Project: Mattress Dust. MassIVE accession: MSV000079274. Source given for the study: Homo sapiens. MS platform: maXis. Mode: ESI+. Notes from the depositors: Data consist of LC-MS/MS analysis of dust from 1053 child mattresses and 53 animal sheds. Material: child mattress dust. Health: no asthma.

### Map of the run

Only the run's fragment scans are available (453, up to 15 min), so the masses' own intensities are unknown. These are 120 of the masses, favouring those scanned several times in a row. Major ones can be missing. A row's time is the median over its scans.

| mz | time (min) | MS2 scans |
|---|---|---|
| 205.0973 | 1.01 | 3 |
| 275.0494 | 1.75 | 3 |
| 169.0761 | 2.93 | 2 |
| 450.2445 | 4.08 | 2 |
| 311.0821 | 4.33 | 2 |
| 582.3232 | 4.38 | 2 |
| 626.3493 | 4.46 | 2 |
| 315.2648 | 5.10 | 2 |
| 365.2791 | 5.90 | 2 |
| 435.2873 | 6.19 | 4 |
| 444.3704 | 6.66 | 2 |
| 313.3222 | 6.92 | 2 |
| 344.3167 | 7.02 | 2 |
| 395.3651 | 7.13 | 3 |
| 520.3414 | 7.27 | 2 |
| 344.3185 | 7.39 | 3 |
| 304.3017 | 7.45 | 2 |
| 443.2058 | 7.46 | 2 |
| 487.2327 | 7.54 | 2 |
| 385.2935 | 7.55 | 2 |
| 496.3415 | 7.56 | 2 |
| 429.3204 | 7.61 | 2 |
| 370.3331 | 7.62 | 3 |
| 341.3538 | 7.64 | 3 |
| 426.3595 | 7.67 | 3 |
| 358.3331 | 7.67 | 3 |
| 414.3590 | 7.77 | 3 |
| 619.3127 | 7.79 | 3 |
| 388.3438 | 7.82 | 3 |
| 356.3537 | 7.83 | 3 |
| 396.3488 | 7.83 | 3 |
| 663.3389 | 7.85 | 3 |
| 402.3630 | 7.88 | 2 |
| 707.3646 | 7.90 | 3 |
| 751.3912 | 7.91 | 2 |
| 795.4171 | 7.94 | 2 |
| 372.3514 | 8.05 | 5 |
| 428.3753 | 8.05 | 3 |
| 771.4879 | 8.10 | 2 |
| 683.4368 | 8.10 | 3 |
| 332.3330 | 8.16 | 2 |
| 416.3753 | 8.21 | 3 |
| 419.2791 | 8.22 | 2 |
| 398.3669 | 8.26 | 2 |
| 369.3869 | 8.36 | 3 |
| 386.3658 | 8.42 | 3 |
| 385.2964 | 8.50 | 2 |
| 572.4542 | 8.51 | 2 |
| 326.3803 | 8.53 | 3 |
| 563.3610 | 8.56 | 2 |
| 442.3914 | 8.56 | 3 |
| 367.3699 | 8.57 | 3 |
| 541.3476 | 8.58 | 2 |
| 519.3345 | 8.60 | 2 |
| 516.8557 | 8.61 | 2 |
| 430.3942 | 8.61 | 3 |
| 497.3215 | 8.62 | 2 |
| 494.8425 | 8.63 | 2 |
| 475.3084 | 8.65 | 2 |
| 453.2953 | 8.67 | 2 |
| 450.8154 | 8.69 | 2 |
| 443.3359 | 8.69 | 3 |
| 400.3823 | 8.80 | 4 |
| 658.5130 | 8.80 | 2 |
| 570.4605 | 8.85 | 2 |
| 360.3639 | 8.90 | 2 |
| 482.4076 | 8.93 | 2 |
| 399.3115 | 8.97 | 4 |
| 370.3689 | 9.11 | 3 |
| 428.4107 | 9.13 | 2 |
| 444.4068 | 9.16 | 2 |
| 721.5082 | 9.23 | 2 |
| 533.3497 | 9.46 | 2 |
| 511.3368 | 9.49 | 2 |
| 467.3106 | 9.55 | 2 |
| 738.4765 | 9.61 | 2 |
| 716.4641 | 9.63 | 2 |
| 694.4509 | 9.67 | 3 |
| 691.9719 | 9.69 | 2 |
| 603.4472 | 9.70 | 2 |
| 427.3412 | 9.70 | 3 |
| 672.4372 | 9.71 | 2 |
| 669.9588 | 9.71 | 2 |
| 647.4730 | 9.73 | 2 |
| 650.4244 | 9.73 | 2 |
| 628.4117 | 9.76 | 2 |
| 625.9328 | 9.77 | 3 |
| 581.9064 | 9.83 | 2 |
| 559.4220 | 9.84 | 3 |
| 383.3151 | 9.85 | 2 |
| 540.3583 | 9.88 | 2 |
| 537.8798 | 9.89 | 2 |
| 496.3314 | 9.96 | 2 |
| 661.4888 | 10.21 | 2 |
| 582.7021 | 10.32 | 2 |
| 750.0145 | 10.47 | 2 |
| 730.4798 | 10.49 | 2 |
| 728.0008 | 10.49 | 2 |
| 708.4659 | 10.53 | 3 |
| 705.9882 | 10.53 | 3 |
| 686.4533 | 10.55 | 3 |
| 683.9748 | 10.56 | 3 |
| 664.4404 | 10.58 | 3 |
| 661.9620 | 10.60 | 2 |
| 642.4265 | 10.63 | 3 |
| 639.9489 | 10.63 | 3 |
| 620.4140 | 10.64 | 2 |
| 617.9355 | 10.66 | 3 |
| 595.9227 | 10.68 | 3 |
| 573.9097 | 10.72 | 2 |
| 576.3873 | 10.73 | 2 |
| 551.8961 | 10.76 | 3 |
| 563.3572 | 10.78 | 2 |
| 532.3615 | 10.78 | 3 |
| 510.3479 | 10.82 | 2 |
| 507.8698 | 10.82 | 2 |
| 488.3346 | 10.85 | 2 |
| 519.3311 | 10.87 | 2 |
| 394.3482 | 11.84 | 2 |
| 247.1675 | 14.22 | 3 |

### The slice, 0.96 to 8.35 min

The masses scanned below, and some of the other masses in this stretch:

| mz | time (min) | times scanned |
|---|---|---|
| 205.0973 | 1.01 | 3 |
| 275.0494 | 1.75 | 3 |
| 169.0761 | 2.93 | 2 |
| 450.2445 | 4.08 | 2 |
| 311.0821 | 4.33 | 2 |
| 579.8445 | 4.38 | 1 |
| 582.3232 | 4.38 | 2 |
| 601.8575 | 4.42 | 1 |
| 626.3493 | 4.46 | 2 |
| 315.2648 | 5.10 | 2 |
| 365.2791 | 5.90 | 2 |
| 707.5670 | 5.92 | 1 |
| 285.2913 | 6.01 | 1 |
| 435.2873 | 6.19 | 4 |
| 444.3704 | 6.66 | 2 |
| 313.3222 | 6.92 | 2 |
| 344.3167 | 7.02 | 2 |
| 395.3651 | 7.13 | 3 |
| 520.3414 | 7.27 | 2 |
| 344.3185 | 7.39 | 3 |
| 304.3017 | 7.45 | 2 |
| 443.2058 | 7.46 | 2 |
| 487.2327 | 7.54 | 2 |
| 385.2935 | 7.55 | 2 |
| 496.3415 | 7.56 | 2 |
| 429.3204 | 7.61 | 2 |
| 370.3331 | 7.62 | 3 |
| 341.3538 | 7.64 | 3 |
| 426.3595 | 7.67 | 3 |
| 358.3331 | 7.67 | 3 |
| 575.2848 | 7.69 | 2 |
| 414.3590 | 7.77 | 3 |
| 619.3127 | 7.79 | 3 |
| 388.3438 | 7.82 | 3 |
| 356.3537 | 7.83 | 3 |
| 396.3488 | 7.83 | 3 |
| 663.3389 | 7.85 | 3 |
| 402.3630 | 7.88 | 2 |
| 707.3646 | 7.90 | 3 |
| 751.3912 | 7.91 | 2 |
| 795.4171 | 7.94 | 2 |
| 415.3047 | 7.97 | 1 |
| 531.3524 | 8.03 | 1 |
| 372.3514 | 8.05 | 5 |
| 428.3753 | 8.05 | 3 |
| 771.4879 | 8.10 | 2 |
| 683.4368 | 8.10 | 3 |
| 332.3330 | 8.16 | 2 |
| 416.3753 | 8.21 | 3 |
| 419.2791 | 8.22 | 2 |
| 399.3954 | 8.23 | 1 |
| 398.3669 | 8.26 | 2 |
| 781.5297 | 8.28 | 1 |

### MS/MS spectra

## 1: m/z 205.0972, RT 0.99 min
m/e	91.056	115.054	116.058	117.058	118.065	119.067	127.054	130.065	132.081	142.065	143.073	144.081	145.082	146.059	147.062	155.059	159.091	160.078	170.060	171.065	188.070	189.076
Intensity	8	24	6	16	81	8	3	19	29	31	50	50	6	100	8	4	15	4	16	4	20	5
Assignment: Level 2: Tryptophan | C11H12N2O2 | [M+H]+ | NC(Cc1c[nH]c2ccccc12)C(=O)O.
Peaks:
- m/z 91.056 C7H7+
- m/z 115.054 C9H7+ loss of C2H6N2O2
- m/z 118.065 C8H8N+ (piece *c1c[nH]c2ccccc12)
- m/z 127.054 C10H7+ loss of CH6N2O2
- m/z 130.065 C9H8N+ indolylmethyl (quinolinium)
- m/z 132.081 C9H10N+ (piece *Cc1c[nH]c2ccccc12)
- m/z 142.065 C10H8N+ loss of CH5NO2
- m/z 144.081 C10H10N+ loss of CH3NO2
- m/z 146.059 C9H8NO+ loss of C2H5NO
- m/z 159.091 C10H11N2+ tryptophan immonium
- m/z 170.060 C11H8NO+ loss of H2O + NH3
- m/z 188.070 C11H10NO2+ loss of NH3

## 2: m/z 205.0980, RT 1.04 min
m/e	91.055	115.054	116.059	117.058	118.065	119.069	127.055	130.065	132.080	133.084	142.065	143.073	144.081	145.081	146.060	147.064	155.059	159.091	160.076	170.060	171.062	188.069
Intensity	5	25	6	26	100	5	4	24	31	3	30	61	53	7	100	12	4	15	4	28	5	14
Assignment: Tryptophan, C11H12N2O2, [M+H]+, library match (level 2). SMILES C(c1c[nH]c2ccccc12)C(N)C(=O)O.
Peaks:
- m/z 91.055 C7H7+
- m/z 115.054 C9H7+ loss of C2H6N2O2
- m/z 118.065 C8H8N+ (piece *c1c[nH]c2ccccc12)
- m/z 127.055 C10H7+ loss of CH6N2O2
- m/z 130.065 C9H8N+ indolylmethyl (quinolinium)
- m/z 132.080 C9H10N+ (piece *Cc1c[nH]c2ccccc12)
- m/z 142.065 C10H8N+ loss of CH5NO2
- m/z 144.081 C10H10N+ loss of CH3NO2
- m/z 146.060 C9H8NO+ loss of C2H5NO
- m/z 159.091 C10H11N2+ tryptophan immonium
- m/z 170.060 C11H8NO+ loss of H2O + NH3
- m/z 188.069 C11H10NO2+ loss of NH3

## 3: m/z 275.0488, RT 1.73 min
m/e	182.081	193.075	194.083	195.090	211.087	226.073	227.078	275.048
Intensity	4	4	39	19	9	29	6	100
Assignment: Ensulizole, C13H10N2O3S, [M+H]+, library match (level 2). SMILES c1ccccc1-c1nc2cc(S(=O)(=O)O)ccc2[nH]1 Isomers are not excluded.
Peaks:
- m/z 193.075 C13H9N2+ (piece *c1ccc2[nH]c(-c3ccccc3)nc2c1)
- m/z 195.090 C13H11N2+ (piece *c1ccc2[nH]c(-c3ccccc3)nc2c1)
- m/z 211.087 C13H11N2O+ loss of O2S
- m/z 275.048 C13H11N2O3S+ (precursor)

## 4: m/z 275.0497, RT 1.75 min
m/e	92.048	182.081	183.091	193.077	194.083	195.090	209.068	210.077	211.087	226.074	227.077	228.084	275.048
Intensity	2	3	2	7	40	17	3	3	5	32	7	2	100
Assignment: [M+H]+, C13H10N2O3S, O=S(=O)(O)c1ccc2[nH]c(-c3ccccc3)nc2c1, Ensulizole [level 2].
Peaks:
- m/z 193.077 C13H9N2+ (piece *c1ccc2[nH]c(-c3ccccc3)nc2c1)
- m/z 195.090 C13H11N2+ (piece *c1ccc2[nH]c(-c3ccccc3)nc2c1)
- m/z 211.087 C13H11N2O+ loss of O2S
- m/z 275.048 C13H11N2O3S+ (precursor)

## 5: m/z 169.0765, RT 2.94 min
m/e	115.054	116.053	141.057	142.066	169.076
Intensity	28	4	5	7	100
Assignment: [M+H]+ of C11H8N2; probably 5-Carboline, c1ccc2c(c1)[nH]c1ccncc12 or a near isomer.
Peaks:
- m/z 115.054 C9H7+ loss of C2H2N2
- m/z 142.066 C10H8N+ loss of HCN
- m/z 169.076 C11H9N2+ (precursor)

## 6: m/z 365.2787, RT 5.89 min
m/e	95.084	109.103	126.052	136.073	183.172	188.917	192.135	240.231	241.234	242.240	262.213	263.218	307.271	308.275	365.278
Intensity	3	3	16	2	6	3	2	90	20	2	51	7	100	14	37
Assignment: [M+Na]+ of C19H38N2O3: Lauramidopropyl betaine, CCCCCCCCCCCC(=O)NCCC[N+](C)(C)CC(=O)[O-], or an isomer much like it.
Peaks:
- m/z 126.052 C4H9NNaO2+
- m/z 240.231 C15H30NO+
- m/z 365.278 C19H38N2NaO3+ (precursor)

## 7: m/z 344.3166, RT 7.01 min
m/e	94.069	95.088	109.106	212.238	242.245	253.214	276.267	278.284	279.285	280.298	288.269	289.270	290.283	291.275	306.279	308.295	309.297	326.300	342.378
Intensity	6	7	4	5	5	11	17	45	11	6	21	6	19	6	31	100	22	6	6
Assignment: C20H42NO3+; most likely C20H41NO3 as [M+H]+. No structure assigned.
Peaks:
- m/z 212.238 C14H30N+
- m/z 242.245 C15H32NO+
- m/z 276.267 C19H34N+
- m/z 278.284 C19H36N+
- m/z 280.298 C19H38N+ loss of CH2O2 + H2O
- m/z 290.283 C20H36N+ loss of 3 H2O
- m/z 308.295 C20H38NO+ loss of 2 H2O

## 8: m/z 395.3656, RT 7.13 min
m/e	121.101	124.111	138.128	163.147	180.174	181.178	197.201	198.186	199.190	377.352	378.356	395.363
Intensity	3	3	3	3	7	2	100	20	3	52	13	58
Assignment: Best ion formula, uncertain: C24H47N2O2+.
Peaks:
- m/z 180.174 C12H22N+
- m/z 197.201 C12H25N2+
- m/z 198.186 C12H24NO+
- m/z 377.352 C24H45N2O+ loss of H2O
- m/z 395.363 C24H47N2O2+ (precursor)
Structure candidates for C24H46N2O2 [M+H]+, most likely first:
- 0.35 1,14-diazacyclohexacosane-2,15-dione, O=C1CCCCCCCCCCCNC(=O)CCCCCCCCCCCN1
- 0.65 none of these

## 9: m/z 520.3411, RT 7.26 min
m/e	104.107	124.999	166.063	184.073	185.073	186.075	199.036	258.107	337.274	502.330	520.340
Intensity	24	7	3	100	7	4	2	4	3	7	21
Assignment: Fragments are those of a lysophosphatidylcholine. Mass fits LPC 18:2, C26H50NO7P, as [M+H]+.
Peaks:
- m/z 104.107 C5H14NO+
- m/z 124.999 C2H6O4P+
- m/z 184.073 C5H15NO4P+
- m/z 502.330 C26H49NO6P+ loss of H2O
- m/z 520.340 C26H51NO7P+ (precursor)

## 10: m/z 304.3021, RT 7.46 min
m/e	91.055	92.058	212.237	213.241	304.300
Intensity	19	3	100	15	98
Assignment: [M]+ of C21H38N: Benzododecinium, CCCCCCCCCCCC[N+](C)(C)Cc1ccccc1, or an isomer much like it. Likely class: Benzene and substituted derivatives.
Peaks:
- m/z 91.055 C7H7+
- m/z 212.237 C14H30N+ loss of C7H8
- m/z 304.300 C21H38N+ (precursor)

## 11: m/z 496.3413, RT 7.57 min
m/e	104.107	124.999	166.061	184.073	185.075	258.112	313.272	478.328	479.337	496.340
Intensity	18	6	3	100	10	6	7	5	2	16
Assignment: LPC 16:0, C24H50NO7P, [M+H]+; lysophosphatidylcholine by its class-specific fragments. The spectrum gives chain length, not branching or attachment site.
Peaks:
- m/z 104.107 C5H14NO+
- m/z 124.999 C2H6O4P+
- m/z 184.073 C5H15NO4P+
- m/z 313.272 C19H37O3+
- m/z 478.328 C24H49NO6P+ loss of H2O
- m/z 496.340 C24H51NO7P+ (precursor)

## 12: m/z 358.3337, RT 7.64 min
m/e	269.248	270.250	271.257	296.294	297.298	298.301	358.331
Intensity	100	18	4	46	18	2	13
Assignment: The ion is C21H44NO3+.
Peaks:
- m/z 269.248 C17H33O2+ loss of C4H11NO
- m/z 296.294 C19H38NO+ loss of C2H6O2
- m/z 358.331 C21H44NO3+ (precursor)

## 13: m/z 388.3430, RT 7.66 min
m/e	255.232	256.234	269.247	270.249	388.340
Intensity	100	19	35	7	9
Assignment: The ion is C22H46NO4+. Likely class: Fatty Acyls.
Peaks:
- m/z 255.232 C16H31O2+
- m/z 269.247 C17H33O2+
- m/z 388.340 C22H46NO4+ (precursor)

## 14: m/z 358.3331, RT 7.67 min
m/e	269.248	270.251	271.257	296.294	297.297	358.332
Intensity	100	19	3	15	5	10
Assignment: The ion is C21H44NO3+. Likely class: Fatty Acyls.
Peaks:
- m/z 269.248 C17H33O2+ loss of C4H11NO
- m/z 296.294 C19H38NO+ loss of C2H6O2
- m/z 358.332 C21H44NO3+ (precursor)

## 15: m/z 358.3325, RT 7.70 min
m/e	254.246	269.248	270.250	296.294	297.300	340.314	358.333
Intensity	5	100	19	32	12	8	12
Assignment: The ion is C21H44NO3+.
Peaks:
- m/z 254.246 C16H32NO+
- m/z 269.248 C17H33O2+ loss of C4H11NO
- m/z 296.294 C19H38NO+ loss of C2H6O2
- m/z 358.333 C21H44NO3+ (precursor)

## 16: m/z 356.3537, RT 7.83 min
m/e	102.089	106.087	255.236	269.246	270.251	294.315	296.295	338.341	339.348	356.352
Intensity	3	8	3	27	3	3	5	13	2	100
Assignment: Best ion formula, uncertain: C22H46NO2+.
Peaks:
- m/z 106.087 C4H12NO2+
- m/z 269.246 C17H33O2+ loss of C5H13N
- m/z 294.315 C20H40N+ loss of C2H6O2
- m/z 296.295 C19H38NO+ loss of C3H8O
- m/z 338.341 C22H44NO+ loss of H2O
- m/z 356.352 C22H46NO2+ (precursor)
Structure candidates for C22H45NO2 [M+H]+, most likely first:
- 0.11 n-oleyldiethanolamine, CCCCCCCCC=CCCCCCCCCN(CCO)CCO
- 0.07 6-(hexadecylamino)hexanoic acid, CCCCCCCCCCCCCCCCNCCCCCC(=O)O
- 0.04 N-butyl-12-hydroxyoctadecanamide, CCCCCCC(O)CCCCCCCCCCC(=O)NCCCC
- 0.78 none of these

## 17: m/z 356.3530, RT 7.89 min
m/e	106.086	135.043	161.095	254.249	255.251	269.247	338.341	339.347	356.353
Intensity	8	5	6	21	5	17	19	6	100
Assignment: Best ion formula, uncertain: C22H46NO2+.
Peaks:
- m/z 106.086 C4H12NO2+
- m/z 254.249 C16H32NO+
- m/z 269.247 C17H33O2+ loss of C5H13N
- m/z 338.341 C22H44NO+ loss of H2O
- m/z 356.353 C22H46NO2+ (precursor)
Structure candidates for C22H45NO2 [M+H]+, most likely first:
- 0.26 16-(hexylamino)hexadecanoic acid, CCCCCCNCCCCCCCCCCCCCCCC(=O)O
- 0.09 n-oleyldiethanolamine, CCCCCCCCC=CCCCCCCCCN(CCO)CCO
- 0.05 6-(hexadecylamino)hexanoic acid, CCCCCCCCCCCCCCCCNCCCCCC(=O)O
- 0.60 none of these

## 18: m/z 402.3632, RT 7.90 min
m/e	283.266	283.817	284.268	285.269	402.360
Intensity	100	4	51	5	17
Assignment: The ion is C23H48NO4+. Some main peaks are unassigned, so the spectrum may be mixed.

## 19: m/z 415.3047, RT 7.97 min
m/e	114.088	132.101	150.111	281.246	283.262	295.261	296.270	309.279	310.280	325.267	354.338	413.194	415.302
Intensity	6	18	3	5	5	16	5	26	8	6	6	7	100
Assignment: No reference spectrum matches. No formula scored well. Losses from the precursor: C5H8O4 to 283.262. Low-mass fragments fit 150.111 C6H16NO3+.

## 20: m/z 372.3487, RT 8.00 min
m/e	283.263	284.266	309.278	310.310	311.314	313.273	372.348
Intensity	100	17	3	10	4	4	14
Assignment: C22H46NO3+; most likely C22H45NO3 as [M+H]+. No structure assigned.
Peaks:
- m/z 283.263 C18H35O2+ loss of C4H11NO
- m/z 310.310 C20H40NO+ loss of C2H6O2
- m/z 372.348 C22H46NO3+ (precursor)
Structure candidates for C22H46NO3 [M]+, most likely first:
- 0.11 2-hexadecanoyloxyethyl-(2-hydroxyethyl)-dimethylazanium, CCCCCCCCCCCCCCCC(=O)OCC[N+](C)(C)CCO
- 0.89 none of these

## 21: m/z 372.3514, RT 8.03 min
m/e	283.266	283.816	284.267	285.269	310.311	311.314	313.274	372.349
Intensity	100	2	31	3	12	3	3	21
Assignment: C22H46NO3+; most likely C22H45NO3 as [M+H]+. No structure assigned.
Peaks:
- m/z 283.266 C18H35O2+ loss of C4H11NO
- m/z 310.311 C20H40NO+ loss of C2H6O2
- m/z 372.349 C22H46NO3+ (precursor)
Structure candidates for C22H46NO3 [M]+, most likely first:
- 0.11 2-hexadecanoyloxyethyl-(2-hydroxyethyl)-dimethylazanium, CCCCCCCCCCCCCCCC(=O)OCC[N+](C)(C)CCO
- 0.89 none of these

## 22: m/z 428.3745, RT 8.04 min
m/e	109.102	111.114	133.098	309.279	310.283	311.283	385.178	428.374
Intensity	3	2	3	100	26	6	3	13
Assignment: [M]+ of C25H50NO4; a weak lead is CCCCCCCCC=CCCCCCCCC(=O)OCC[N+](C)(CCO)CCO or something close to it.
Peaks:
- m/z 309.279 C20H37O2+
- m/z 428.374 C25H50NO4+ (precursor)

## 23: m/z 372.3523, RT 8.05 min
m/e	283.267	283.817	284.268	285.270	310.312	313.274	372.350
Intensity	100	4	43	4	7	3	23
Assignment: The ion is C22H46NO3+. Some main peaks are unassigned, so the spectrum may be mixed.

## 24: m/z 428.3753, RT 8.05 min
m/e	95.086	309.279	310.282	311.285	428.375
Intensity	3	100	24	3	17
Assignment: [M]+ of C25H50NO4; a weak lead is CCCCCCCCC=CCCCCCCCC(=O)OCC[N+](C)(CCO)CCO or something close to it.
Peaks:
- m/z 309.279 C20H37O2+
- m/z 428.375 C25H50NO4+ (precursor)

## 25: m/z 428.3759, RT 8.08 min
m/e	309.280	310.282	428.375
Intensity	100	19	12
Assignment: [M]+ of C25H50NO4; a weak lead is CCCCCCCCC=CCCCCCCCC(=O)OCC[N+](C)(CCO)CCO or something close to it.
Peaks:
- m/z 309.280 C20H37O2+
- m/z 428.375 C25H50NO4+ (precursor)

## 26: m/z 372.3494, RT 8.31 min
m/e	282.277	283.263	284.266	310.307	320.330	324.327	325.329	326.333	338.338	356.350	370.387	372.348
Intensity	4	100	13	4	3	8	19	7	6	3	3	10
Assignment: [M]+ of C22H46NO3; probably 2-hexadecanoyloxyethyl-(2-hydroxyethyl)-dimethylazanium, CCCCCCCCCCCCCCCC(=O)OCC[N+](C)(C)CCO or a near isomer.
Peaks:
- m/z 282.277 C18H36NO+ loss of C4H10O2
- m/z 283.263 C18H35O2+ loss of C4H11NO
- m/z 324.327 C21H42NO+ loss of CH4O2
- m/z 372.348 C22H46NO3+ (precursor)

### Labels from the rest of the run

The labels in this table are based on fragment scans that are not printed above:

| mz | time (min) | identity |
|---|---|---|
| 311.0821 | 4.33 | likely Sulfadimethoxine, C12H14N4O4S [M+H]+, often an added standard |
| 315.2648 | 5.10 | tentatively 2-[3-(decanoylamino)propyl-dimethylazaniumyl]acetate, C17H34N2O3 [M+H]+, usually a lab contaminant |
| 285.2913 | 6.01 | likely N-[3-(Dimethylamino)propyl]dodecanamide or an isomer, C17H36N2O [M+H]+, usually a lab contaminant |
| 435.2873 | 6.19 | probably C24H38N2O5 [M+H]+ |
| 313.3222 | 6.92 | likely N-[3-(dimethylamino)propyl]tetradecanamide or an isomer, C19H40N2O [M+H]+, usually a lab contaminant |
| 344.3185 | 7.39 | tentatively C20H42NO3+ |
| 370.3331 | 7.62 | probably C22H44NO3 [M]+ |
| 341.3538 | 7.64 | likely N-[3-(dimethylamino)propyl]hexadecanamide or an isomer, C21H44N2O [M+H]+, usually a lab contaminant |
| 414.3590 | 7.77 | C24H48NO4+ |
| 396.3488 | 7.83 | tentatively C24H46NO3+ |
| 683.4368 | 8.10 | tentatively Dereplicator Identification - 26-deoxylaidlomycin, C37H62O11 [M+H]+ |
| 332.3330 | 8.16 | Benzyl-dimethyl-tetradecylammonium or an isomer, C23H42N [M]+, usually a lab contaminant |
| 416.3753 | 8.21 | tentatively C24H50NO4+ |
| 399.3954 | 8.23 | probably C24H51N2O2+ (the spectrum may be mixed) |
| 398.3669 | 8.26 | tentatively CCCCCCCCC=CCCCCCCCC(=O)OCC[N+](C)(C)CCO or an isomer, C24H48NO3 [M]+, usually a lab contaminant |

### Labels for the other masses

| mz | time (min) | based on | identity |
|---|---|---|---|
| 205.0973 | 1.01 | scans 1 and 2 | putatively Tryptophan, C11H12N2O2 [M+H]+ |
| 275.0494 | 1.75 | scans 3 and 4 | putatively Ensulizole, C13H10N2O3S [M+H]+, usually a lab contaminant |
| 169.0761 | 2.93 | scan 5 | likely 5-Carboline or an isomer, C11H8N2 [M+H]+ |
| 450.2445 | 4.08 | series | probably a PEG-type polymer or detergent, in a series with steps of C2H4O |
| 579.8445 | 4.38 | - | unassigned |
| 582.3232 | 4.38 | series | probably a PEG-type polymer or detergent, in a series with steps of C2H4O |
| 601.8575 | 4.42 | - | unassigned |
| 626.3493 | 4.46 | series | probably a PEG-type polymer or detergent, in a series with steps of C2H4O |
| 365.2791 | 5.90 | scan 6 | Lauramidopropyl betaine or an isomer, C19H38N2O3 [M+Na]+, usually a lab contaminant |
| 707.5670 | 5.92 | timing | probably [2M+Na]+ of the molecule that gives 365.2791 (Lauramidopropyl betaine or an isomer), usually a lab contaminant |
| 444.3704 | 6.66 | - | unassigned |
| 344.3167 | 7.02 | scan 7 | probably C20H41NO3 [M+H]+ |
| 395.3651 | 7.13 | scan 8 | tentatively C24H47N2O2+ |
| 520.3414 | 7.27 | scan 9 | LPC 18:2, C26H50NO7P [M+H]+ |
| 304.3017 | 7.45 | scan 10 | Benzododecinium or an isomer, C21H38N [M]+, usually a lab contaminant |
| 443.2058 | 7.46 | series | probably a PEG-type polymer or detergent, in a series with steps of C2H4O |
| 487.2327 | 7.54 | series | probably a PEG-type polymer or detergent, in a series with steps of C2H4O |
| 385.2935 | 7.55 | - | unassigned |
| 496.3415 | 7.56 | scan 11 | LPC 16:0, C24H50NO7P [M+H]+ |
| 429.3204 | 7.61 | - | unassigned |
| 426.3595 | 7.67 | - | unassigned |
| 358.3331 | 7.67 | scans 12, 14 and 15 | C21H44NO3+ |
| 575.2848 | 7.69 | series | probably a PEG-type polymer or detergent, in a series with steps of C2H4O |
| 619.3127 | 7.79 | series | probably a PEG-type polymer or detergent, in a series with steps of C2H4O |
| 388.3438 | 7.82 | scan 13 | C22H46NO4+ |
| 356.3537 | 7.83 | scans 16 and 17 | tentatively C22H46NO2+ |
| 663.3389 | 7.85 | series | probably a PEG-type polymer or detergent, in a series with steps of C2H4O |
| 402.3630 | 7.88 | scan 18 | probably C23H48NO4+ (the spectrum may be mixed) |
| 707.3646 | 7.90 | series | probably a PEG-type polymer or detergent, in a series with steps of C2H4O |
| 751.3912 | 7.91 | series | probably a PEG-type polymer or detergent, in a series with steps of C2H4O |
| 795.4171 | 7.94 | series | probably a PEG-type polymer or detergent, in a series with steps of C2H4O |
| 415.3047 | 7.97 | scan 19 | unassigned |
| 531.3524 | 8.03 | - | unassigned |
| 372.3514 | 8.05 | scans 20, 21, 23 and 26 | likely 2-hexadecanoyloxyethyl-(2-hydroxyethyl)-dimethylazanium or an isomer, C22H46NO3 [M]+ |
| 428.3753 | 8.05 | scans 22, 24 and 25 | tentatively CCCCCCCCC=CCCCCCCCC(=O)OCC[N+](C)(CCO)CCO or an isomer, C25H50NO4 [M]+, usually a lab contaminant |
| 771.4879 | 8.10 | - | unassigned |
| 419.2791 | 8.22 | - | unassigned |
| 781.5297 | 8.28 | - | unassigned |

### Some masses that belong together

- At 5.90 min, 2 masses probably come from one molecule, Lauramidopropyl betaine or an isomer (C19H38N2O3), usually a lab contaminant: 365.2791 [M+Na]+ and 707.5670 [2M+Na]+.